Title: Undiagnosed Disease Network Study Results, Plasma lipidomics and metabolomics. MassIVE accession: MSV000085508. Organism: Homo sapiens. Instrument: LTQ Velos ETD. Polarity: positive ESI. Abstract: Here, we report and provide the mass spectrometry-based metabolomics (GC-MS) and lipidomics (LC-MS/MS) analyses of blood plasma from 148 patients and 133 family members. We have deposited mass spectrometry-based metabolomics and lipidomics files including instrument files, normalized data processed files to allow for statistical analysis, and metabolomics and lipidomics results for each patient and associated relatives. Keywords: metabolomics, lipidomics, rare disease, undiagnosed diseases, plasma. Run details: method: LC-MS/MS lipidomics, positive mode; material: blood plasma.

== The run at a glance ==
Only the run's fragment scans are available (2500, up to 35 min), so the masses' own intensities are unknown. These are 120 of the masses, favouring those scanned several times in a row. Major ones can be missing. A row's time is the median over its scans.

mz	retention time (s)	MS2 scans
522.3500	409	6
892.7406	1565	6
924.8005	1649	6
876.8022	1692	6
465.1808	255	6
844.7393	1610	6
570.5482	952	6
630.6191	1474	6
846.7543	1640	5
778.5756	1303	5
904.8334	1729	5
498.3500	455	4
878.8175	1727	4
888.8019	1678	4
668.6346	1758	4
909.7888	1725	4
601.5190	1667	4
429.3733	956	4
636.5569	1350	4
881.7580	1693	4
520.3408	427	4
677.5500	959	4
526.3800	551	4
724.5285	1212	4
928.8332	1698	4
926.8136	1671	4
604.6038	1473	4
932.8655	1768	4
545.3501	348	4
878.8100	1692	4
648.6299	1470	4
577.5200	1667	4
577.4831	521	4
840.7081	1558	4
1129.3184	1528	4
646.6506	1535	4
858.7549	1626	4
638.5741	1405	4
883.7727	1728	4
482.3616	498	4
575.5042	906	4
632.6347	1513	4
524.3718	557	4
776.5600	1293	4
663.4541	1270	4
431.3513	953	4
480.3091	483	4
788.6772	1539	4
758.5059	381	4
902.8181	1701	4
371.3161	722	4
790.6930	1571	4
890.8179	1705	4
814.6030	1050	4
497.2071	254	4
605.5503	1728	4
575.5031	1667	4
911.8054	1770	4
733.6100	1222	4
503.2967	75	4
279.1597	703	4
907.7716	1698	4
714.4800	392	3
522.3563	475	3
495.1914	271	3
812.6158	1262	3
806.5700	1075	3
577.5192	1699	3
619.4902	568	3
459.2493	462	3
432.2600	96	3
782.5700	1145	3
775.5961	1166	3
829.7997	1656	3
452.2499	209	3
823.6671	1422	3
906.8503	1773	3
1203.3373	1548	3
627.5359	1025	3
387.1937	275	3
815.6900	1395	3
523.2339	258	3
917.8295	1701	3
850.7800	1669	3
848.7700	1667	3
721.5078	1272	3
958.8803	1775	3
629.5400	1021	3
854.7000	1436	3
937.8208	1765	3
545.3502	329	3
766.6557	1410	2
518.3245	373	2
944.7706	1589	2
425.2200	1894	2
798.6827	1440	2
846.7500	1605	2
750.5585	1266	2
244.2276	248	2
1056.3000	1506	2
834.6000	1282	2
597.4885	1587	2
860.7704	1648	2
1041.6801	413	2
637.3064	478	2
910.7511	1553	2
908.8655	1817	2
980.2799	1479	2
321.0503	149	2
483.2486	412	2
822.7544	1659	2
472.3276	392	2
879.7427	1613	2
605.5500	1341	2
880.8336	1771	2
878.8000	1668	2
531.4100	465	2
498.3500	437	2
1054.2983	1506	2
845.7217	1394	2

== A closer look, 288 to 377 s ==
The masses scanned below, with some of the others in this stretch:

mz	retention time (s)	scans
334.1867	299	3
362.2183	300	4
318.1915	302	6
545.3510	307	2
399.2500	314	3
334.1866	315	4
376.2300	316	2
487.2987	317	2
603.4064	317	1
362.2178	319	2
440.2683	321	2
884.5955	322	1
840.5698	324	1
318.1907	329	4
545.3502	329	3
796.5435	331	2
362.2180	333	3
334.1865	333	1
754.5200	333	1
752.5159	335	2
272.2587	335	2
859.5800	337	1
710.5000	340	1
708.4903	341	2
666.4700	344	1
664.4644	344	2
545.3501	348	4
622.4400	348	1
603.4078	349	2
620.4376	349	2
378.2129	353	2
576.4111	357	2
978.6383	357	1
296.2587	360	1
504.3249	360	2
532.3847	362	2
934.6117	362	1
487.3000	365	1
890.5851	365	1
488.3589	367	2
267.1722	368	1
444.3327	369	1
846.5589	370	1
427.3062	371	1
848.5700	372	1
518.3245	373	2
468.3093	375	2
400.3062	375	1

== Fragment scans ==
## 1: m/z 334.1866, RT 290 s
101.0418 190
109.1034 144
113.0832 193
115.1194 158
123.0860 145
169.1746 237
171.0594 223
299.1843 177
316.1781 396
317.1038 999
Ion formula C15H28NO7+; adduct and structure open. This scan alone may not settle the call. Much of the strong signal is not assigned to this ion.

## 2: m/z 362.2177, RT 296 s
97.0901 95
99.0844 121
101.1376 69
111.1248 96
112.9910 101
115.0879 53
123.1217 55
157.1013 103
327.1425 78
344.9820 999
Ion formula C17H32NO7+; adduct and structure open. This scan alone may not settle the call. Much of the strong signal is not assigned to this ion.

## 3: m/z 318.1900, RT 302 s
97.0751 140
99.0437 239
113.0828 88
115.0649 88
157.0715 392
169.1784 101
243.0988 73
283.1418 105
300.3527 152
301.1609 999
Ion formula C15H28NO6+; adduct and structure open. This scan alone may not settle the call.

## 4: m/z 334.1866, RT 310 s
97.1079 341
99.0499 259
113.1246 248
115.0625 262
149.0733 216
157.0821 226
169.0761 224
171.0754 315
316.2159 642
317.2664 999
Ion formula C15H28NO7+; adduct and structure open. This scan alone may not settle the call. Much of the strong signal is not assigned to this ion.

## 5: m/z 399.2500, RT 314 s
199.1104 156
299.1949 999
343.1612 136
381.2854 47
Ion formula C18H40O7P+; adduct and structure open. This scan alone may not settle the call. Much of the strong signal is not assigned to this ion.

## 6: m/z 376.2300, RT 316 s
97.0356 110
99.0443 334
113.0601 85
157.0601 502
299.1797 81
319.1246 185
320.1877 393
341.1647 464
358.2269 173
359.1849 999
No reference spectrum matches. No formula scored well. By mass alone: 113.0601 C6H9O2+, 99.0443 C5H7O2+.

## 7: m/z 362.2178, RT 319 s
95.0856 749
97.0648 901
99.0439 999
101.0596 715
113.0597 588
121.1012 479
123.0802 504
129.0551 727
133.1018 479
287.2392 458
Tentative composition C17H32NO7+. (p = 0.65).
Assigned peaks: 95.0856 C7H11+; 97.0648 C6H9O+; 99.0439 C5H7O2+; 101.0596 C5H9O2+; 113.0597 C6H9O2+; 121.1012 C9H13+; 123.0802 C8H11O+; 129.0551 C6H9O3+; 133.1018 C10H13+

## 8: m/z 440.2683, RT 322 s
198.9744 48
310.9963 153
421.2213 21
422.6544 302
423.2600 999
Ion formula C20H42NO7S+; adduct and structure open. This scan alone may not settle the call. Much of the strong signal is not assigned to this ion.

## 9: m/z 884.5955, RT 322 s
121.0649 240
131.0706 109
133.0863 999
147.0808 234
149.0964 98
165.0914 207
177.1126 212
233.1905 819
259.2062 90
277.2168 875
C44H86NO16+; most likely C44H82O16 as [M+NH4]+. No structure assigned. (p = 0.72).
Ranked candidates for C44H82O16 [M+NH4]+: CC(C)(C)CC(C)(C)c1ccc(OCCOCCOCCOCCOCCOCCOCCOCCOCCOCCOCCOCCOCCOCCOCCO)cc1: 0.42; CCCCCCCCc1ccc(OCCOCCOCCOCCOCCOCCOCCOCCOCCOCCOCCOCCOCCOCCOCCO)cc1: 0.12; not listed: 0.46
Assigned peaks: 121.0649 C8H9O+; 131.0706 C6H11O3+; 133.0863 C6H13O3+; 147.0808 C10H11O+; 149.0964 C10H13O+; 165.0914 C10H13O2+; 177.1126 C8H17O4+; 233.1905 C16H25O+; 259.2062 C18H27O+; 277.2168 C18H29O2+

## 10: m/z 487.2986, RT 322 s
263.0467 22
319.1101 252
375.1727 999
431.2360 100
[M+H]+ of C29H43O4P; best candidate, uncertain: CC(C)(C)c1cc2c(c(C(C)(C)C)c1)OP(=O)(O)Oc1c(cc(C(C)(C)C)cc1C(C)(C)C)C2. (p = 0.54). Class: Organic phosphoric acids and derivatives.
Ranked candidates for C29H43O4P [M+H]+: CC(C)(C)c1cc2c(c(C(C)(C)C)c1)OP(=O)(O)Oc1c(cc(C(C)(C)C)cc1C(C)(C)C)C2: 0.54; CC(C)(C)c1ccc2c(C(C)(C)C)c1Cc1c(C(C)(C)C)ccc(c1C(C)(C)C)OP(=O)(O)O2: 0.04; COP1(=O)Oc2c(cc(C(C)(C)C)cc2C(C)(C)C)-c2cc(C(C)(C)C)cc(C(C)(C)C)c2O1: 0.04; CC(C)(C)c1cc2c(c(C(C)(C)C)c1)Cc1c(cc(C(C)(C)C)cc1C(C)(C)C)OP(=O)(O)O2: 0.04; not listed: 0.34
Assigned peaks: 319.1101 C17H20O4P+; 375.1727 C21H28O4P+; 431.2360 C25H36O4P+ (loss of C4H8)

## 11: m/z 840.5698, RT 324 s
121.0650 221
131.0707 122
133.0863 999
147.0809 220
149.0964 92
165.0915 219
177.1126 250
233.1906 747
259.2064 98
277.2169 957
C42H82NO15+; most likely C42H78O15 as [M+NH4]+. No structure assigned. (p = 0.90).
Ranked candidates for C42H78O15 [M+NH4]+: Triton X-100.14, CC(C)(C)CC(C)(C)c1ccc(OCCOCCOCCOCCOCCOCCOCCOCCOCCOCCOCCOCCOCCOCCO)cc1: 0.45; CCCCCCCCc1ccc(OCCOCCOCCOCCOCCOCCOCCOCCOCCOCCOCCOCCOCCOCCO)cc1: 0.15; not listed: 0.40
Assigned peaks: 121.0650 C8H9O+; 131.0707 C6H11O3+; 133.0863 C6H13O3+; 147.0809 C10H11O+; 149.0964 C10H13O+; 165.0915 C10H13O2+; 177.1126 C8H17O4+; 233.1906 C16H25O+; 259.2064 C18H27O+; 277.2169 C18H29O2+

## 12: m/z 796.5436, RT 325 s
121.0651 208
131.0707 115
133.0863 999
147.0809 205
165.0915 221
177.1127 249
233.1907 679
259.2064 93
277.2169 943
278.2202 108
C40H78NO14+; most likely C40H74O14 as [M+NH4]+. No structure assigned. (p = 0.92).
Ranked candidates for C40H74O14 [M+NH4]+: Triton X-100.13, CC(C)(C)CC(C)(C)c1ccc(OCCOCCOCCOCCOCCOCCOCCOCCOCCOCCOCCOCCOCCO)cc1: 0.46; CCCCCCCCc1ccc(OCCOCCOCCOCCOCCOCCOCCOCCOCCOCCOCCOCCOCCO)cc1: 0.13; not listed: 0.41
Assigned peaks: 121.0651 C8H9O+; 131.0707 C6H11O3+; 133.0863 C6H13O3+; 147.0809 C10H11O+; 165.0915 C10H13O2+; 177.1127 C8H17O4+; 233.1907 C16H25O+; 259.2064 C18H27O+; 277.2169 C18H29O2+

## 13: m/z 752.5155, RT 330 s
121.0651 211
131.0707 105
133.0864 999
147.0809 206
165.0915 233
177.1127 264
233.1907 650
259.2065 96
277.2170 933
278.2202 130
C38H74NO13+; most likely C38H70O13 as [M+NH4]+. No structure assigned. (p = 0.98).
Ranked candidates for C38H70O13 [M+NH4]+: CC(C)(C)CC(C)(C)c1ccc(OCCOCCOCCOCCOCCOCCOCCOCCOCCOCCOCCOCCO)cc1: 0.48; CCCCCCCCc1ccc(OCCOCCOCCOCCOCCOCCOCCOCCOCCOCCOCCOCCO)cc1: 0.12; not listed: 0.40
Assigned peaks: 121.0651 C8H9O+; 131.0707 C6H11O3+; 133.0864 C6H13O3+; 147.0809 C10H11O+; 165.0915 C10H13O2+; 177.1127 C8H17O4+; 233.1907 C16H25O+; 259.2065 C18H27O+; 277.2170 C18H29O2+

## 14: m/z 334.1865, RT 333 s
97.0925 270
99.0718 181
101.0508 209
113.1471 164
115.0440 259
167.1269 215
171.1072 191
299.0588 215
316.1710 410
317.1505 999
Ion formula C15H28NO7+; adduct and structure open. This scan alone may not settle the call. Much of the strong signal is not assigned to this ion.

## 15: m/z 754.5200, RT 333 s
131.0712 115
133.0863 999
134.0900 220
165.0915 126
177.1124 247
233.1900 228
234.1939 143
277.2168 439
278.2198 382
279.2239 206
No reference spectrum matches. No formula scored well. By mass alone: 133.0863 C6H13O3+, 131.0712 C6H11O3+. Often a marker: 133.0863 (polyethylene glycol unit); isomers are possible.

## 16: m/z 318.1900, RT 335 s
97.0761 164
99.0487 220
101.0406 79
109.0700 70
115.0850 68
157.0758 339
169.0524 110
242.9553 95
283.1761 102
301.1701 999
Ion formula C15H28NO6+; adduct and structure open. This scan alone may not settle the call. Much of the strong signal is not assigned to this ion.

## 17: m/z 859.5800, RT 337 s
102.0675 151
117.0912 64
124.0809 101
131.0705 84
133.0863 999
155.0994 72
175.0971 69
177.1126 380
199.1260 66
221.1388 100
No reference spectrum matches. No formula scored well. By mass alone: 133.0863 C6H13O3+, 131.0705 C6H11O3+, 117.0912 C6H13O2+. Often a marker: 133.0863 (polyethylene glycol unit); isomers are possible.

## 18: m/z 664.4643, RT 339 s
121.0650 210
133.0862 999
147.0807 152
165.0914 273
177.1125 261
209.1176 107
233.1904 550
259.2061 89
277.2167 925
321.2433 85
C34H66NO11+; most likely C34H62O11 as [M+NH4]+. No structure assigned. (p = 0.97). Class: Benzene and substituted derivatives.
Ranked candidates for C34H62O11 [M+NH4]+: Oxtoxynol-10, CC(C)(C)CC(C)(C)c1ccc(OCCOCCOCCOCCOCCOCCOCCOCCOCCOCCO)cc1: 0.47; CCCCCCCCc1ccc(OCCOCCOCCOCCOCCOCCOCCOCCOCCOCCO)cc1: 0.09; CCCCCC(C)(C)c1ccc(OCCOCCOCCOCCOCCOCCOCCOCCOCCOCCO)cc1: 0.03; not listed: 0.41
Assigned peaks: 121.0650 C8H9O+; 133.0862 C6H13O3+; 147.0807 C10H11O+; 165.0914 C10H13O2+; 177.1125 C8H17O4+; 209.1176 C12H17O3+; 233.1904 C16H25O+; 259.2061 C18H27O+; 277.2167 C18H29O2+; 321.2433 C20H33O3+

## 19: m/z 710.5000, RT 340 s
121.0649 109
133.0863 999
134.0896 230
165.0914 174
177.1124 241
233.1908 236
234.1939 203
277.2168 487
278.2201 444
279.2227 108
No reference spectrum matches. No formula scored well. By mass alone: 133.0863 C6H13O3+, 121.0649 C8H9O+. Often a marker: 133.0863 (polyethylene glycol unit); isomers are possible.

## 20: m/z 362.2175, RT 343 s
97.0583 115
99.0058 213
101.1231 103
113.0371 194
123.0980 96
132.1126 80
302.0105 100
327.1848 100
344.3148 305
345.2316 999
Ion formula C17H32NO7+; adduct and structure open. This scan alone may not settle the call. Much of the strong signal is not assigned to this ion.

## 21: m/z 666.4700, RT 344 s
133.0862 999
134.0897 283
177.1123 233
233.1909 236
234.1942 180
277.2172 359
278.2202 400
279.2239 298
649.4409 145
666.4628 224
C34H66NO11+; most likely C34H62O11 as [M+NH4]+. No structure assigned. What was isolated is the M+2 isotope of that ion. (p = 0.83)

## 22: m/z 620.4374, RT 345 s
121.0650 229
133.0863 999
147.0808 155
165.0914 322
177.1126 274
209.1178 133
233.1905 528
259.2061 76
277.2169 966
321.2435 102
C32H62NO10+; most likely C32H58O10 as [M+NH4]+. No structure assigned. (p = 1.00). Class: Benzene and substituted derivatives.
Ranked candidates for C32H58O10 [M+NH4]+: Igepal CA, CC(C)(C)CC(C)(C)c1ccc(OCCOCCOCCOCCOCCOCCOCCOCCOCCO)cc1: 0.44; CCCCCCCCc1ccc(OCCOCCOCCOCCOCCOCCOCCOCCOCCO)cc1: 0.14; not listed: 0.42
Assigned peaks: 121.0650 C8H9O+; 133.0863 C6H13O3+; 147.0808 C10H11O+; 165.0914 C10H13O2+; 177.1126 C8H17O4+; 209.1178 C12H17O3+; 233.1905 C16H25O+; 259.2061 C18H27O+; 277.2169 C18H29O2+; 321.2435 C20H33O3+

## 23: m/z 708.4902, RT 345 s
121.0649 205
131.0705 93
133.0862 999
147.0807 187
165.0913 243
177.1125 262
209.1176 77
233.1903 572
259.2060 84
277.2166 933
C36H70NO12+; most likely C36H66O12 as [M+NH4]+. No structure assigned. (p = 0.90).
Ranked candidates for C36H66O12 [M+NH4]+: Octoxynol-11, CC(C)(C)CC(C)(C)c1ccc(OCCOCCOCCOCCOCCOCCOCCOCCOCCOCCOCCO)cc1: 0.44; CCCCCCCCc1ccc(OCCOCCOCCOCCOCCOCCOCCOCCOCCOCCOCCO)cc1: 0.20; not listed: 0.36
Assigned peaks: 121.0649 C8H9O+; 131.0705 C6H11O3+; 133.0862 C6H13O3+; 147.0807 C10H11O+; 165.0913 C10H13O2+; 177.1125 C8H17O4+; 209.1176 C12H17O3+; 233.1903 C16H25O+; 259.2060 C18H27O+; 277.2166 C18H29O2+

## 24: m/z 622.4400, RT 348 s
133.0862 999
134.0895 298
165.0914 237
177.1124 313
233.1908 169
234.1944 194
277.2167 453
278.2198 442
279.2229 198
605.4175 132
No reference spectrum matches. No formula scored well. By mass alone: 133.0862 C6H13O3+. Often a marker: 133.0862 (polyethylene glycol unit); isomers are possible.

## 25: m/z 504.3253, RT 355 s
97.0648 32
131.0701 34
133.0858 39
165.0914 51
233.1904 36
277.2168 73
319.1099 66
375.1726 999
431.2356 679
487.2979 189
Tentative composition C29H47NO4P+. (p = 0.59).
Ranked candidates for C29H43O4P [M+NH4]+: CC(C)(C)c1cc2c(c(C(C)(C)C)c1)OP(=O)(O)Oc1c(cc(C(C)(C)C)cc1C(C)(C)C)C2: 0.47; not listed: 0.53
Assigned peaks: 319.1099 C17H20O4P+; 375.1726 C21H28O4P+; 431.2356 C25H36O4P+ (loss of C4H11N); 487.2979 C29H44O4P+ (loss of NH3)

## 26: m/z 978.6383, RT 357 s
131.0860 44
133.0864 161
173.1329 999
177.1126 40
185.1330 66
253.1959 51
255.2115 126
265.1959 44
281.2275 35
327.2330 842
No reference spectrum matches. No formula scored well. By mass alone: 173.1329 C13H17+, 133.0864 C6H13O3+. Often a marker: 133.0864 (polyethylene glycol unit); isomers are possible.

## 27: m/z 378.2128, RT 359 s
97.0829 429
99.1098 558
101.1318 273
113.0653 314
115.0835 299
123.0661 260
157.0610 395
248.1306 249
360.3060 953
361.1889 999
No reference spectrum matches. No formula scored well. By mass alone: 157.0610 C6H9N2O3+.

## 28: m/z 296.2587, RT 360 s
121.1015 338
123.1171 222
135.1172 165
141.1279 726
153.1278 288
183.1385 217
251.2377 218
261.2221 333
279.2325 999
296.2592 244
Ion formula C18H34NO2+; adduct and structure open. (p = 0.99).
Assigned peaks: 121.1015 C9H13+; 123.1171 C9H15+; 135.1172 C10H15+; 141.1279 C9H17O+; 153.1278 C10H17O+; 183.1385 C11H19O2+; 251.2377 C17H31O+ (loss of CH3NO); 261.2221 C18H29O+ (loss of H2O + NH3); 279.2325 C18H31O2+ (loss of NH3); 296.2592 C18H34NO2+ (precursor)

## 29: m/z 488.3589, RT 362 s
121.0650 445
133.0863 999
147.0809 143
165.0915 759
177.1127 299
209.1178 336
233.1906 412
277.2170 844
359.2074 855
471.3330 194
Likely CC(C)(C)CC(C)(C)c1ccc(OCCOCCOCCOCCOCCOCCO)cc1 (C26H46O7, [M+NH4]+). (p = 0.73). Class: Benzene and substituted derivatives.
Ranked candidates for C26H46O7 [M+NH4]+: CC(C)(C)CC(C)(C)c1ccc(OCCOCCOCCOCCOCCOCCO)cc1: 0.73; not listed: 0.27
Assigned peaks: 121.0650 C8H9O+; 147.0809 C10H11O+; 165.0915 C10H13O2+; 209.1178 C12H17O3+; 233.1906 C16H25O+ (piece *CCOc1ccc(C(C)(C)CC(C)(C)C)cc1); 359.2074 C18H31O7+ (piece *c1ccc(OCCOCCOCCOCCOCCOCCO)cc1); 471.3330 C26H47O7+ (loss of NH3)

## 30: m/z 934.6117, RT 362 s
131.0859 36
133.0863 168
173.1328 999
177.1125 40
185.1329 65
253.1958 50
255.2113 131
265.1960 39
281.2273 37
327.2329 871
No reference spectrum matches. No formula scored well. By mass alone: 173.1328 C13H17+, 133.0863 C6H13O3+. Often a marker: 133.0863 (polyethylene glycol unit); isomers are possible.

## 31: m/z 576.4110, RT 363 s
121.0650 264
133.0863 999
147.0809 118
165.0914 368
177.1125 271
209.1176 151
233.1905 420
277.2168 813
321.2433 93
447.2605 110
[M+NH4]+ of C30H54O9; best candidate, uncertain: Anapoe-X-114, CC(C)(C)CC(C)(C)c1ccc(OCCOCCOCCOCCOCCOCCOCCOCCO)cc1. (p = 0.61). Class: Benzene and substituted derivatives.
Ranked candidates for C30H54O9 [M+NH4]+: Anapoe-X-114, CC(C)(C)CC(C)(C)c1ccc(OCCOCCOCCOCCOCCOCCOCCOCCO)cc1: 0.61; not listed: 0.39
Assigned peaks: 121.0650 C8H9O+; 133.0863 C6H13O3+; 147.0809 C10H11O+; 165.0914 C10H13O2+; 177.1125 C8H17O4+; 209.1176 C12H17O3+; 233.1905 C16H25O+; 277.2168 C18H29O2+; 447.2605 C22H39O9+

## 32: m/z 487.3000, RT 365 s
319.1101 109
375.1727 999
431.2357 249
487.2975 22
[M+H]+ of C29H43O4P; best candidate, uncertain: CC(C)(C)c1cc2c(c(C(C)(C)C)c1)OP(=O)(O)Oc1c(cc(C(C)(C)C)cc1C(C)(C)C)C2. (p = 0.52). Class: Organic phosphoric acids and derivatives.
Ranked candidates for C29H43O4P [M+H]+: CC(C)(C)c1cc2c(c(C(C)(C)C)c1)OP(=O)(O)Oc1c(cc(C(C)(C)C)cc1C(C)(C)C)C2: 0.52; CC(C)(C)c1ccc2c(C(C)(C)C)c1Cc1c(C(C)(C)C)ccc(c1C(C)(C)C)OP(=O)(O)O2: 0.04; COP1(=O)Oc2c(cc(C(C)(C)C)cc2C(C)(C)C)-c2cc(C(C)(C)C)cc(C(C)(C)C)c2O1: 0.04; CC(C)(C)c1cc2c(c(C(C)(C)C)c1)Cc1c(cc(C(C)(C)C)cc1C(C)(C)C)OP(=O)(O)O2: 0.04; not listed: 0.36
Assigned peaks: 319.1101 C17H20O4P+; 375.1727 C21H28O4P+; 431.2357 C25H36O4P+ (loss of C4H8); 487.2975 C29H44O4P+ (precursor)

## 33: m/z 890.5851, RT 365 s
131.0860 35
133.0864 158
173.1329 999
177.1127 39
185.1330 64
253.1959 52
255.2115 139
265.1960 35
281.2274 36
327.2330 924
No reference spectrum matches. No formula scored well. By mass alone: 173.1329 C13H17+, 133.0864 C6H13O3+. Often a marker: 133.0864 (polyethylene glycol unit); isomers are possible.

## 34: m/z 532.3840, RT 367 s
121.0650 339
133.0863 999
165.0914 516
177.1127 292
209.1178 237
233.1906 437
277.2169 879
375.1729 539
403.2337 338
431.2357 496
Likely CC(C)(C)CC(C)(C)c1ccc(OCCOCCOCCOCCOCCOCCOCCO)cc1 (C28H50O8, [M+NH4]+). (p = 0.73). Class: Benzene and substituted derivatives.
Ranked candidates for C28H50O8 [M+NH4]+: CC(C)(C)CC(C)(C)c1ccc(OCCOCCOCCOCCOCCOCCOCCO)cc1: 0.73; not listed: 0.27
Assigned peaks: 121.0650 C8H9O+; 165.0914 C10H13O2+; 209.1178 C12H17O3+; 233.1906 C16H25O+ (piece *CCOc1ccc(C(C)(C)CC(C)(C)C)cc1); 277.2169 C18H29O2+ (piece *CCOCCOc1ccc(C(C)(C)CC(C)(C)C)cc1); 403.2337 C20H35O8+ (piece *c1ccc(OCCOCCOCCOCCOCCOCCOCCO)cc1)

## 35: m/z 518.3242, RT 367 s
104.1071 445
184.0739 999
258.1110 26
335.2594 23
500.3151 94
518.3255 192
Level 3: LPC 18:3 | C26H48NO7P | [M+H]+.
Assigned peaks: 104.1071 C5H14NO+; 184.0739 C5H15NO4P+; 500.3151 C26H47NO6P+ (loss of H2O); 518.3255 C26H49NO7P+ (precursor)

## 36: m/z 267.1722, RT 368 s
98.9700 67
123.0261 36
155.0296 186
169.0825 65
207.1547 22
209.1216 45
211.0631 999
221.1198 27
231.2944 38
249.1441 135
Tentative composition C12H28O4P+. This scan alone may not settle the call. Much of the strong signal is not assigned to this ion.

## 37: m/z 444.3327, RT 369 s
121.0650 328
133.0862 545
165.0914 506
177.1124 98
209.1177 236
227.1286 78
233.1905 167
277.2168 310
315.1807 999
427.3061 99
Likely CC(C)(C)CC(C)(C)c1ccc(OCCOCCOCCOCCOCCO)cc1 (C24H42O6, [M+NH4]+). (p = 0.71). Class: Benzene and substituted derivatives.
Ranked candidates for C24H42O6 [M+NH4]+: CC(C)(C)CC(C)(C)c1ccc(OCCOCCOCCOCCOCCO)cc1: 0.71; CCCCCC(C)(C)c1ccc(OCCOCCOCCOCCOCCO)cc1: 0.04; not listed: 0.25
Assigned peaks: 121.0650 C8H9O+; 165.0914 C10H13O2+; 209.1177 C12H17O3+; 227.1286 C12H19O4+; 233.1905 C16H25O+ (piece *CCOc1ccc(C(C)(C)CC(C)(C)C)cc1); 315.1807 C16H27O6+ (piece *c1ccc(OCCOCCOCCOCCOCCO)cc1); 427.3061 C24H43O6+ (loss of NH3)

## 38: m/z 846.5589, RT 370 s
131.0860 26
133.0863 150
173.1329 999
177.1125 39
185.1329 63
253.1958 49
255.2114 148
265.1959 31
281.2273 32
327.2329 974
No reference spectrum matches. No formula scored well. By mass alone: 173.1329 C13H17+, 133.0863 C6H13O3+.

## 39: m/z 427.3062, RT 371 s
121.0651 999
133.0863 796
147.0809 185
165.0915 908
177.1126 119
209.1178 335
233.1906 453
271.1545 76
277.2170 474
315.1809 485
Comes out with scan 37, and together they fit one molecule, C24H42O6, as [M+NH4]+ there and [M+H]+ here. [M+H]+ of C24H42O6; best candidate, uncertain: CC(C)(C)CC(C)(C)c1ccc(OCCOCCOCCOCCOCCO)cc1. (p = 0.69). Class: Benzene and substituted derivatives.
Ranked candidates for C24H42O6 [M+H]+: CC(C)(C)CC(C)(C)c1ccc(OCCOCCOCCOCCOCCO)cc1: 0.69; CCCCCC(C)(C)c1ccc(OCCOCCOCCOCCOCCO)cc1: 0.04; not listed: 0.27
Assigned peaks: 121.0651 C8H9O+; 147.0809 C10H11O+; 165.0915 C10H13O2+; 209.1178 C12H17O3+; 233.1906 C16H25O+; 271.1545 C14H23O5+; 277.2170 C18H29O2+; 315.1809 C16H27O6+

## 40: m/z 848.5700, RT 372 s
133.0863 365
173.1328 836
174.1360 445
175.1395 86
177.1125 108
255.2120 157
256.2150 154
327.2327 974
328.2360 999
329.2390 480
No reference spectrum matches. No formula scored well. By mass alone: 173.1328 C13H17+, 133.0863 C6H13O3+. Often a marker: 133.0863 (polyethylene glycol unit); isomers are possible.

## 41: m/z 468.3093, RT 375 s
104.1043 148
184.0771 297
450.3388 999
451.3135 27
Ion formula C22H47NO7P+; adduct and structure open. Much of the strong signal is not assigned to this ion.

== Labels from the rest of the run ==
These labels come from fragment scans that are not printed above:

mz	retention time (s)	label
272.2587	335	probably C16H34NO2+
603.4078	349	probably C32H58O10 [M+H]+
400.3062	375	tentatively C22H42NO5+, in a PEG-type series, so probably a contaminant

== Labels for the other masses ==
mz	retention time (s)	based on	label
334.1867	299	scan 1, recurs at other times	probably C15H28NO7+ (the spectrum may be mixed) (perhaps background, or a peak's tail)
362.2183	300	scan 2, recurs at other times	probably C17H32NO7+ (the spectrum may be mixed) (perhaps background, or a peak's tail)
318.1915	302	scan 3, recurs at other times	probably C15H28NO6+ (perhaps background, or a peak's tail)
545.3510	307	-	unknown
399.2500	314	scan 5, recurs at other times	probably C18H40O7P+ (the spectrum may be mixed) (perhaps background, or a peak's tail)
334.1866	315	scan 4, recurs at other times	probably C15H28NO7+ (the spectrum may be mixed) (perhaps background, or a peak's tail)
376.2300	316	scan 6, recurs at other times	unknown (perhaps background, or a peak's tail)
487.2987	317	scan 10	tentatively CC(C)(C)c1cc2c(c(C(C)(C)C)c1)OP(=O)(O)Oc1c(cc(C(C)(C)C)cc1C(C)(C)C)C2, C29H43O4P [M+H]+, usually a lab contaminant
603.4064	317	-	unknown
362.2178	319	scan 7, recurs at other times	tentatively C17H32NO7+ (perhaps background, or a peak's tail)
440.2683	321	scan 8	probably C20H42NO7S+ (the spectrum may be mixed)
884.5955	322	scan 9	probably C44H82O16 [M+NH4]+, in a PEG-type series, so probably a contaminant
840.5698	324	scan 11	probably C42H78O15 [M+NH4]+, in a PEG-type series, so probably a contaminant
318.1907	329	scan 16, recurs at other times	probably C15H28NO6+ (the spectrum may be mixed) (perhaps background, or a peak's tail)
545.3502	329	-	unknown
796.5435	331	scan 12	probably C40H74O14 [M+NH4]+, in a PEG-type series, so probably a contaminant
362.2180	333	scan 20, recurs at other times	probably C17H32NO7+ (the spectrum may be mixed) (perhaps background, or a peak's tail)
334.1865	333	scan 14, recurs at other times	probably C15H28NO7+ (the spectrum may be mixed) (perhaps background, or a peak's tail)
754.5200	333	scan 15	unknown
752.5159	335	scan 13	probably C38H70O13 [M+NH4]+, in a PEG-type series, so probably a contaminant
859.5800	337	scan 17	unknown
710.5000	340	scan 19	unknown
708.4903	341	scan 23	probably C36H66O12 [M+NH4]+, in a PEG-type series, so probably a contaminant
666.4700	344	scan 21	perhaps an isotope peak of C34H66NO11+
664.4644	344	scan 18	probably C34H62O11 [M+NH4]+, in a PEG-type series, so probably a contaminant
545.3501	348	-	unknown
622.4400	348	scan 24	unknown
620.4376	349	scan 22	probably C32H58O10 [M+NH4]+, in a PEG-type series, so probably a contaminant
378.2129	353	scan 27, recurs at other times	unknown (perhaps background, or a peak's tail)
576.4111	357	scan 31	tentatively Anapoe-X-114, C30H54O9 [M+NH4]+, usually a lab contaminant
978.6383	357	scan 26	unknown
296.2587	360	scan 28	C18H34NO2+
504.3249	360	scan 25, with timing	probably [M+NH4]+ of the molecule that gives 487.3000 (C29H43O4P), usually a lab contaminant
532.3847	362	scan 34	likely CC(C)(C)CC(C)(C)c1ccc(OCCOCCOCCOCCOCCOCCOCCO)cc1, C28H50O8 [M+NH4]+, usually a lab contaminant
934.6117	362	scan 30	unknown
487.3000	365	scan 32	tentatively CC(C)(C)c1cc2c(c(C(C)(C)C)c1)OP(=O)(O)Oc1c(cc(C(C)(C)C)cc1C(C)(C)C)C2, C29H43O4P [M+H]+, usually a lab contaminant
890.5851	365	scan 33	unknown
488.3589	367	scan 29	likely CC(C)(C)CC(C)(C)c1ccc(OCCOCCOCCOCCOCCOCCO)cc1, C26H46O7 [M+NH4]+, usually a lab contaminant
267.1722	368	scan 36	tentatively C12H28O4P+ (the spectrum may be mixed)
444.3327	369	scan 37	likely CC(C)(C)CC(C)(C)c1ccc(OCCOCCOCCOCCOCCO)cc1, C24H42O6 [M+NH4]+, usually a lab contaminant
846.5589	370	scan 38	unknown
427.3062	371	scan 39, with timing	probably [M+H]+ of the molecule that gives 444.3327 (likely CC(C)(C)CC(C)(C)c1ccc(OCCOCCOCCOCCOCCO)cc1), usually a lab contaminant
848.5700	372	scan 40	unknown
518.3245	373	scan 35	LPC 18:3, C26H48NO7P [M+H]+
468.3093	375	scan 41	probably C22H47NO7P+ (the spectrum may be mixed)

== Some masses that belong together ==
- At 365 s, 2 masses probably come from one molecule, tentatively CC(C)(C)c1cc2c(c(C(C)(C)C)c1)OP(=O)(O)Oc1c(cc(C(C)(C)C)cc1C(C)(C)C)C2 (C29H43O4P), usually a lab contaminant: 487.3000 [M+H]+ and 504.3249 [M+NH4]+.
- At 369 s, 2 masses probably come from one molecule, likely CC(C)(C)CC(C)(C)c1ccc(OCCOCCOCCOCCOCCO)cc1 (C24H42O6), usually a lab contaminant: 444.3327 [M+NH4]+ and 427.3062 [M+H]+.